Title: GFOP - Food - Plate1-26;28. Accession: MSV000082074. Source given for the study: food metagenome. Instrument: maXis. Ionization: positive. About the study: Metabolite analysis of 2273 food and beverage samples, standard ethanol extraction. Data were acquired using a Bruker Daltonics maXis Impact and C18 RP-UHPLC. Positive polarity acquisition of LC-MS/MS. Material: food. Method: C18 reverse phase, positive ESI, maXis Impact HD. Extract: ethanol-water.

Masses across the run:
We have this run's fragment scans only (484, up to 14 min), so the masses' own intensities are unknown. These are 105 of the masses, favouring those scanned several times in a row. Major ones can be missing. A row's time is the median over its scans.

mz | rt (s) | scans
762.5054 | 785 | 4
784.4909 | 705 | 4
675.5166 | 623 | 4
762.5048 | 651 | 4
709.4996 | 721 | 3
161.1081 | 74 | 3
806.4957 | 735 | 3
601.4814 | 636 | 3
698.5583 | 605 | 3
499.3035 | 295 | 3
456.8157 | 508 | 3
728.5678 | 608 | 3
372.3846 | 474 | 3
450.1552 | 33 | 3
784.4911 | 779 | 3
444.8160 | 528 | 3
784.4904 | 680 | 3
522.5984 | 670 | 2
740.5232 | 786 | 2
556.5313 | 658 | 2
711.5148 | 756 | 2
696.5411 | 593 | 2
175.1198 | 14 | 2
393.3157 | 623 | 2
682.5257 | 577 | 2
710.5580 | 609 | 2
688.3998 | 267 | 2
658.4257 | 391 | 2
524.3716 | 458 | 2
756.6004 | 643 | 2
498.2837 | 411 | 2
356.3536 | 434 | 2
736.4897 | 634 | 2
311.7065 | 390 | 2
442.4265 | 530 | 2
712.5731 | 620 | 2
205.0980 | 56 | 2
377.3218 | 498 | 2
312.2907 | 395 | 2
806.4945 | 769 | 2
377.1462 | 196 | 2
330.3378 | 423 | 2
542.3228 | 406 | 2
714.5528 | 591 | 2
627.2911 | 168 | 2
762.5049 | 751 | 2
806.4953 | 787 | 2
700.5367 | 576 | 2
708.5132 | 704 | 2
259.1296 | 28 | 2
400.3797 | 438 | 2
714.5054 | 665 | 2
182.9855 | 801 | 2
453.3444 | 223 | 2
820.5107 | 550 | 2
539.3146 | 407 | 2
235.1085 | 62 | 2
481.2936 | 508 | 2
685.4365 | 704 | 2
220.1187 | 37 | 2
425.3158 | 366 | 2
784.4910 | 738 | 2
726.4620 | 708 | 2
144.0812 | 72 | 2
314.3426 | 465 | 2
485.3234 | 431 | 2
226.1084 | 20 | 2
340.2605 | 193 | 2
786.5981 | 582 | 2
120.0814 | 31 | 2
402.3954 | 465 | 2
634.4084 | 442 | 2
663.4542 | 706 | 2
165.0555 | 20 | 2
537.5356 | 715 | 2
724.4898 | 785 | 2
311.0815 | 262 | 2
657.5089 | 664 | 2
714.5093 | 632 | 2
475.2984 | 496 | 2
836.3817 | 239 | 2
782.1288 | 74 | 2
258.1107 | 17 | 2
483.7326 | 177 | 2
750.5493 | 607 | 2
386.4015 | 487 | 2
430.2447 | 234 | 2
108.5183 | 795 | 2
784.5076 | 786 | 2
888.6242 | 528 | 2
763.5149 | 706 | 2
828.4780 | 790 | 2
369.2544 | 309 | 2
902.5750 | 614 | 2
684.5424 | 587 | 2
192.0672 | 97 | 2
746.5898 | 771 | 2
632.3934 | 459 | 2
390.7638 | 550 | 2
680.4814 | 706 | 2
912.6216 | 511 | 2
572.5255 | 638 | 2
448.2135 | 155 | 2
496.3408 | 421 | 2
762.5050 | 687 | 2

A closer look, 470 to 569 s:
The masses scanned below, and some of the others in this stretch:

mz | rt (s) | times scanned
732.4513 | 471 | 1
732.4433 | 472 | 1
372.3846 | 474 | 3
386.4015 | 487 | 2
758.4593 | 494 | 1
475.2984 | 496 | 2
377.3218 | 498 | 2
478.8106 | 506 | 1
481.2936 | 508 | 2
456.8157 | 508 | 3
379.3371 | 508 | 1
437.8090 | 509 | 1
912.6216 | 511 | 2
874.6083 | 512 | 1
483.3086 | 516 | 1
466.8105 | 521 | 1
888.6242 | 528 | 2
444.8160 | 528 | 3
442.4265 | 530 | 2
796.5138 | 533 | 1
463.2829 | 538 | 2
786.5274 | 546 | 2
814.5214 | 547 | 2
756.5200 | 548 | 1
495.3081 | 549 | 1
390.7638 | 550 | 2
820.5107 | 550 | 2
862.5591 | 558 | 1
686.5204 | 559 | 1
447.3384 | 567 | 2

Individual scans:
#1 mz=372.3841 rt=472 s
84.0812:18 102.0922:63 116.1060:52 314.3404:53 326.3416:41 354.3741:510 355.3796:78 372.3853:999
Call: Likely formula C23H49NO2 ([M+H]+, ion C23H50NO2+). Confidence 0.92. Class: Organonitrogen compounds.
Fragment ions: 372.3853 C23H50NO2+ precursor; 354.3741 C23H48NO+ (loss of H2O); 326.3416 C21H44NO+ (loss of C2H6O); 102.0922 C5H12NO+
Chance of each structure for C23H49NO2 [M+H]+: CCCCCCCCCCCCCCCCCCN(CCO)CC(C)O (in silico): 0.18; other: 0.82

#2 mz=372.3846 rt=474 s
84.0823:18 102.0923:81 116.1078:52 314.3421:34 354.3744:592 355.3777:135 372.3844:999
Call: Likely formula C23H49NO2 ([M+H]+, ion C23H50NO2+). Confidence 0.92. Class: Organonitrogen compounds.
Fragment ions: 372.3844 C23H50NO2+ precursor; 354.3744 C23H48NO+ (loss of H2O); 314.3421 C20H44NO+ (loss of C3H6O); 116.1078 C6H14NO+; 102.0923 C5H12NO+
Chance of each structure for C23H49NO2 [M+H]+: CCCCCCCCCCCCCCCCCCN(CCO)CC(C)O (in silico): 0.18; other: 0.82

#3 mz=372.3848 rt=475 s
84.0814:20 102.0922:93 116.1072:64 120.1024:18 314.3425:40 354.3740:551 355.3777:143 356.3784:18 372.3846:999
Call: Likely formula C23H49NO2 ([M+H]+, ion C23H50NO2+). Confidence 0.92. Class: Organonitrogen compounds.
Fragment ions: 372.3846 C23H50NO2+ precursor; 354.3740 C23H48NO+ (loss of H2O); 314.3425 C20H44NO+ (loss of C3H6O); 116.1072 C6H14NO+; 102.0922 C5H12NO+
Chance of each structure for C23H49NO2 [M+H]+: CCCCCCCCCCCCCCCCCCN(CCO)CC(C)O (in silico): 0.18; other: 0.82

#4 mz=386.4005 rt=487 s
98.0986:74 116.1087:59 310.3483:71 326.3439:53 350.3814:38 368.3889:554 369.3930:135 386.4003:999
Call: Ion formula C24H52NO2+; adduct and structure open. Confidence 0.98.
Fragment ions: 386.4003 C24H52NO2+ precursor; 368.3889 C24H50NO+ (loss of H2O); 350.3814 C24H48N+ (loss of 2 H2O); 326.3439 C21H44NO+ (loss of C3H8O); 310.3483 C21H44N+ (loss of C3H8O2); 116.1087 C6H14NO+
Chance of each structure for C24H51NO2 [M+H]+: 1-(2-hydroxypropylamino)henicosan-2-ol, CCCCCCCCCCCCCCCCCCCC(O)CNCC(C)O: 0.06; 1-[2-hydroxypropyl(octadecyl)amino]propan-2-ol, CCCCCCCCCCCCCCCCCCN(CC(C)O)CC(C)O: 0.05; other: 0.89

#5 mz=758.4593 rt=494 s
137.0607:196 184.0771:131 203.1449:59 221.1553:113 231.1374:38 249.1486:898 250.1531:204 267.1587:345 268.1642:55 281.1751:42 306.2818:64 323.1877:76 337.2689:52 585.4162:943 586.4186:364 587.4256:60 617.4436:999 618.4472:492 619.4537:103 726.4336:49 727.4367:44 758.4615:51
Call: Ion formula probably C39H69NO11P+. Confidence 0.74.
Fragment ions: 758.4615 C39H69NO11P+ precursor; 726.4336 C38H65NO10P+ (loss of CH4O); 619.4537 C37H64O5P+; 617.4436 C37H61O7+; 587.4256 C36H60O4P+; 323.1877 C18H27O5+; 306.2818 C20H36NO+; 281.1751 C16H25O4+; 249.1486 C15H21O3+; 221.1553 C14H21O2+; 203.1449 C14H19O+; 184.0771 C12H10NO+; 137.0607 C8H9O2+

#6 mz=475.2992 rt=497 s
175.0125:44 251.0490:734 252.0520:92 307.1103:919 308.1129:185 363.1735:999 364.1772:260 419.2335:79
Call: Likely formula C28H43O4P ([M+H]+, ion C28H44O4P+). Confidence 0.90. Class: Organic phosphoric acids and derivatives.
Fragment ions: 363.1735 C20H28O4P+; 307.1103 C16H20O4P+

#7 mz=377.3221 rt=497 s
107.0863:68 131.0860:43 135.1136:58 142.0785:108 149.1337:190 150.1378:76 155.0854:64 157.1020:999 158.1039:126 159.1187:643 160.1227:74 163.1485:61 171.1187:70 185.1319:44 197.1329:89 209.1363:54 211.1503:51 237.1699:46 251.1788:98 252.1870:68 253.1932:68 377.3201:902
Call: Ion formula probably C28H41+. Confidence 0.75.
Fragment ions: 377.3201 C28H41+ precursor; 211.1503 C16H19+; 197.1329 C15H17+; 171.1187 C13H15+; 163.1485 C12H19+; 159.1187 C12H15+; 157.1020 C12H13+; 155.0854 C12H11+; 149.1337 C11H17+; 142.0785 C11H10+•; 131.0860 C10H11+; 107.0863 C8H11+

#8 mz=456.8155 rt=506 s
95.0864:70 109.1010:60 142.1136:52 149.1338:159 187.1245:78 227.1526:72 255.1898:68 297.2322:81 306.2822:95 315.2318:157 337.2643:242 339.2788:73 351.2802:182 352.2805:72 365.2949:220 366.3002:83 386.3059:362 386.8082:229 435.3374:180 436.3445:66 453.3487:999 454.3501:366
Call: Small ions: 149.1338 C11H17+, 109.1010 C8H13+, 95.0864 C7H11+.

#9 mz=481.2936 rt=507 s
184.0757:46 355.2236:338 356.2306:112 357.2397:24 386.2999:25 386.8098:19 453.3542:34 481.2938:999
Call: Ion formula probably C28H42NaO5+. This scan alone may not settle the call.

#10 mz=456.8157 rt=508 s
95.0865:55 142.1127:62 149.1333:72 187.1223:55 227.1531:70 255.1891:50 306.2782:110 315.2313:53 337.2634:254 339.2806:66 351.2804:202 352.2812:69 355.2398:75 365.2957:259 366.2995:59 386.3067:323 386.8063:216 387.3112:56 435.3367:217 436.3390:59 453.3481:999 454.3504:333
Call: Small ions: 149.1333 C11H17+, 95.0865 C7H11+.

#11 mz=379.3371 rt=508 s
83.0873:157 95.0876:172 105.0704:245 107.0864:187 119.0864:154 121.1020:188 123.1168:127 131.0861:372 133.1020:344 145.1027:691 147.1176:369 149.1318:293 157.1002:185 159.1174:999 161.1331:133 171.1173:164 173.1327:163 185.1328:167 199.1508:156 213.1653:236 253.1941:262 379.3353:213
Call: Ion formula C28H43+; adduct and structure open. Confidence 0.92. Class: Steroids and steroid derivatives.
Fragment ions: 379.3353 C28H43+ precursor; 213.1653 C16H21+; 185.1328 C14H17+; 173.1327 C13H17+; 171.1173 C13H15+; 161.1331 C12H17+; 159.1174 C12H15+; 147.1176 C11H15+; 145.1027 C11H13+; 133.1020 C10H13+; 131.0861 C10H11+; 123.1168 C9H15+; 121.1020 C9H13+; 119.0864 C9H11+; 107.0864 C8H11+; 105.0704 C8H9+

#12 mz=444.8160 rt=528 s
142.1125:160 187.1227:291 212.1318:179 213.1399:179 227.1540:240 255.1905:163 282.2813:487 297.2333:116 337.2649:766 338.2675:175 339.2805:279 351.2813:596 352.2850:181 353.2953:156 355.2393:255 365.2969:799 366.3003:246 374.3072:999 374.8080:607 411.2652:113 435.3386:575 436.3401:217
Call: Not annotated.

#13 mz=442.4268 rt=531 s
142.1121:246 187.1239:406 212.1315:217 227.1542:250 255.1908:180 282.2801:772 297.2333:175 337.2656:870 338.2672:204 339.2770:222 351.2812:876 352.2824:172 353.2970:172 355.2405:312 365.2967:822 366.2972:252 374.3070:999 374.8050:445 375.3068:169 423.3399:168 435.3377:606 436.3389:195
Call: No confident match or formula.

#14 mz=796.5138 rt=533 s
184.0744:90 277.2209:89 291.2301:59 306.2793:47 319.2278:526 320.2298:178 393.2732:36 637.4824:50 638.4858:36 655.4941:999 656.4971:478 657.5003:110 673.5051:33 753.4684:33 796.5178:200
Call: Ion formula C43H75NO10P+; adduct and structure open. Confidence 0.95.
Fragment ions: 796.5178 C43H75NO10P+ precursor; 319.2278 C20H31O3+; 306.2793 C20H36NO+; 184.0744 C5H15NO4P+

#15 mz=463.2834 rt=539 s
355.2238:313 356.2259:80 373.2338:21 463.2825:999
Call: Ion formula probably C28H40NaO4+. This scan alone may not settle the call.

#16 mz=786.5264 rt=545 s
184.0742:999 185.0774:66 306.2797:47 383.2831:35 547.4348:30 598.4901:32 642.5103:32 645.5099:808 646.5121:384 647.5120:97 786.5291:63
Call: Ion formula probably C42H77NO10P+. Confidence 0.79. Class: Glycerophospholipids.
Fragment ions: 786.5291 C42H77NO10P+ precursor; 645.5099 C40H69O6+; 306.2797 C20H36NO+; 184.0742 C5H15NO4P+

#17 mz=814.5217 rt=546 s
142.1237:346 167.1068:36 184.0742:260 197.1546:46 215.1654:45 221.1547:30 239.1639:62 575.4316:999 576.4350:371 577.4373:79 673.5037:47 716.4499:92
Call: Ion formula probably C43H77NO11P+. This scan alone may not settle the call. Confidence 0.62.
Fragment ions: 716.4499 C37H67NO10P+ (loss of C6H10O); 575.4316 C35H59O6+; 215.1654 C12H23O3+; 197.1546 C12H21O2+; 184.0742 C5H15NO4P+; 142.1237 C8H16NO+

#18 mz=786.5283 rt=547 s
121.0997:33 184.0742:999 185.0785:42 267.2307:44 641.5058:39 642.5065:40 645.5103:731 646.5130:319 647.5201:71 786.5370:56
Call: Ion formula probably C42H77NO10P+. Confidence 0.79. Class: Glycerophospholipids.
Fragment ions: 786.5370 C42H77NO10P+ precursor; 647.5201 C40H72O4P+; 645.5103 C40H69O6+; 184.0742 C5H15NO4P+

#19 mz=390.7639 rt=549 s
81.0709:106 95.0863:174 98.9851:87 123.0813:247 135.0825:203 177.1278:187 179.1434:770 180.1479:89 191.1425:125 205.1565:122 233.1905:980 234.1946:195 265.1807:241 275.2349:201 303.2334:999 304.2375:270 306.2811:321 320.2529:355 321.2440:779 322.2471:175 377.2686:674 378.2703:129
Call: Small ions: 95.0863 C7H11+, 81.0709 C6H9+.

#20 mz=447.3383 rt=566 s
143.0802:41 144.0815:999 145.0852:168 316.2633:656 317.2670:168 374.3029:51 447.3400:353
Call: Likely formula C30H42N2O ([M+H]+, ion C30H43N2O+). Confidence 0.86. Class: Indoles and derivatives.
Fragment ions: 447.3400 C30H43N2O+ precursor; 316.2633 C21H34NO+; 144.0815 C10H10N+

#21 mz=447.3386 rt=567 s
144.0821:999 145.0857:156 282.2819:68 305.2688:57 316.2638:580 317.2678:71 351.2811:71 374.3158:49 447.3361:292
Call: Likely formula C30H42N2O ([M+H]+, ion C30H43N2O+). Confidence 0.86. Class: Indoles and derivatives.
Fragment ions: 447.3361 C30H43N2O+ precursor; 351.2811 C24H35N2+ (loss of C6H8O); 316.2638 C21H34NO+; 282.2819 C18H36NO+; 144.0821 C10H10N+

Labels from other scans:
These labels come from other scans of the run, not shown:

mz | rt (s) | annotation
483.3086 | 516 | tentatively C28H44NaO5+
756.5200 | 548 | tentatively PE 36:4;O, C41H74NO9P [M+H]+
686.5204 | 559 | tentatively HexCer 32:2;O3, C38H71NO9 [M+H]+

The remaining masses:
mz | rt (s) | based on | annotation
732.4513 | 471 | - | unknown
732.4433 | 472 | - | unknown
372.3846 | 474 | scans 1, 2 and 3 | probably C23H49NO2 [M+H]+
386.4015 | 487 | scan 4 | C24H52NO2+
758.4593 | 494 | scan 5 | tentatively C39H69NO11P+
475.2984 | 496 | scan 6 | probably C28H43O4P [M+H]+
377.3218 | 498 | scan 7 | tentatively C28H41+
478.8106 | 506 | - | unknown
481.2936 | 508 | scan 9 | tentatively C28H42NaO5+
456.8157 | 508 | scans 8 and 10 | unknown
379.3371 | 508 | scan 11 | C28H43+
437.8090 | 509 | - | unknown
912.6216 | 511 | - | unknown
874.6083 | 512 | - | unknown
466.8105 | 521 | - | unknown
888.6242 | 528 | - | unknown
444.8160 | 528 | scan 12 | unknown
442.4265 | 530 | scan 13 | unknown
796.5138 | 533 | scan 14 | C43H75NO10P+
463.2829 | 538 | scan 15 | tentatively C28H40NaO4+
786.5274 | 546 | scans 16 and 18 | tentatively C42H77NO10P+
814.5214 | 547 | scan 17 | tentatively C43H77NO11P+
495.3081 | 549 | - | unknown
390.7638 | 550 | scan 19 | unknown
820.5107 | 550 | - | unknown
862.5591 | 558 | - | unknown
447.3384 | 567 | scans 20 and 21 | probably C30H42N2O [M+H]+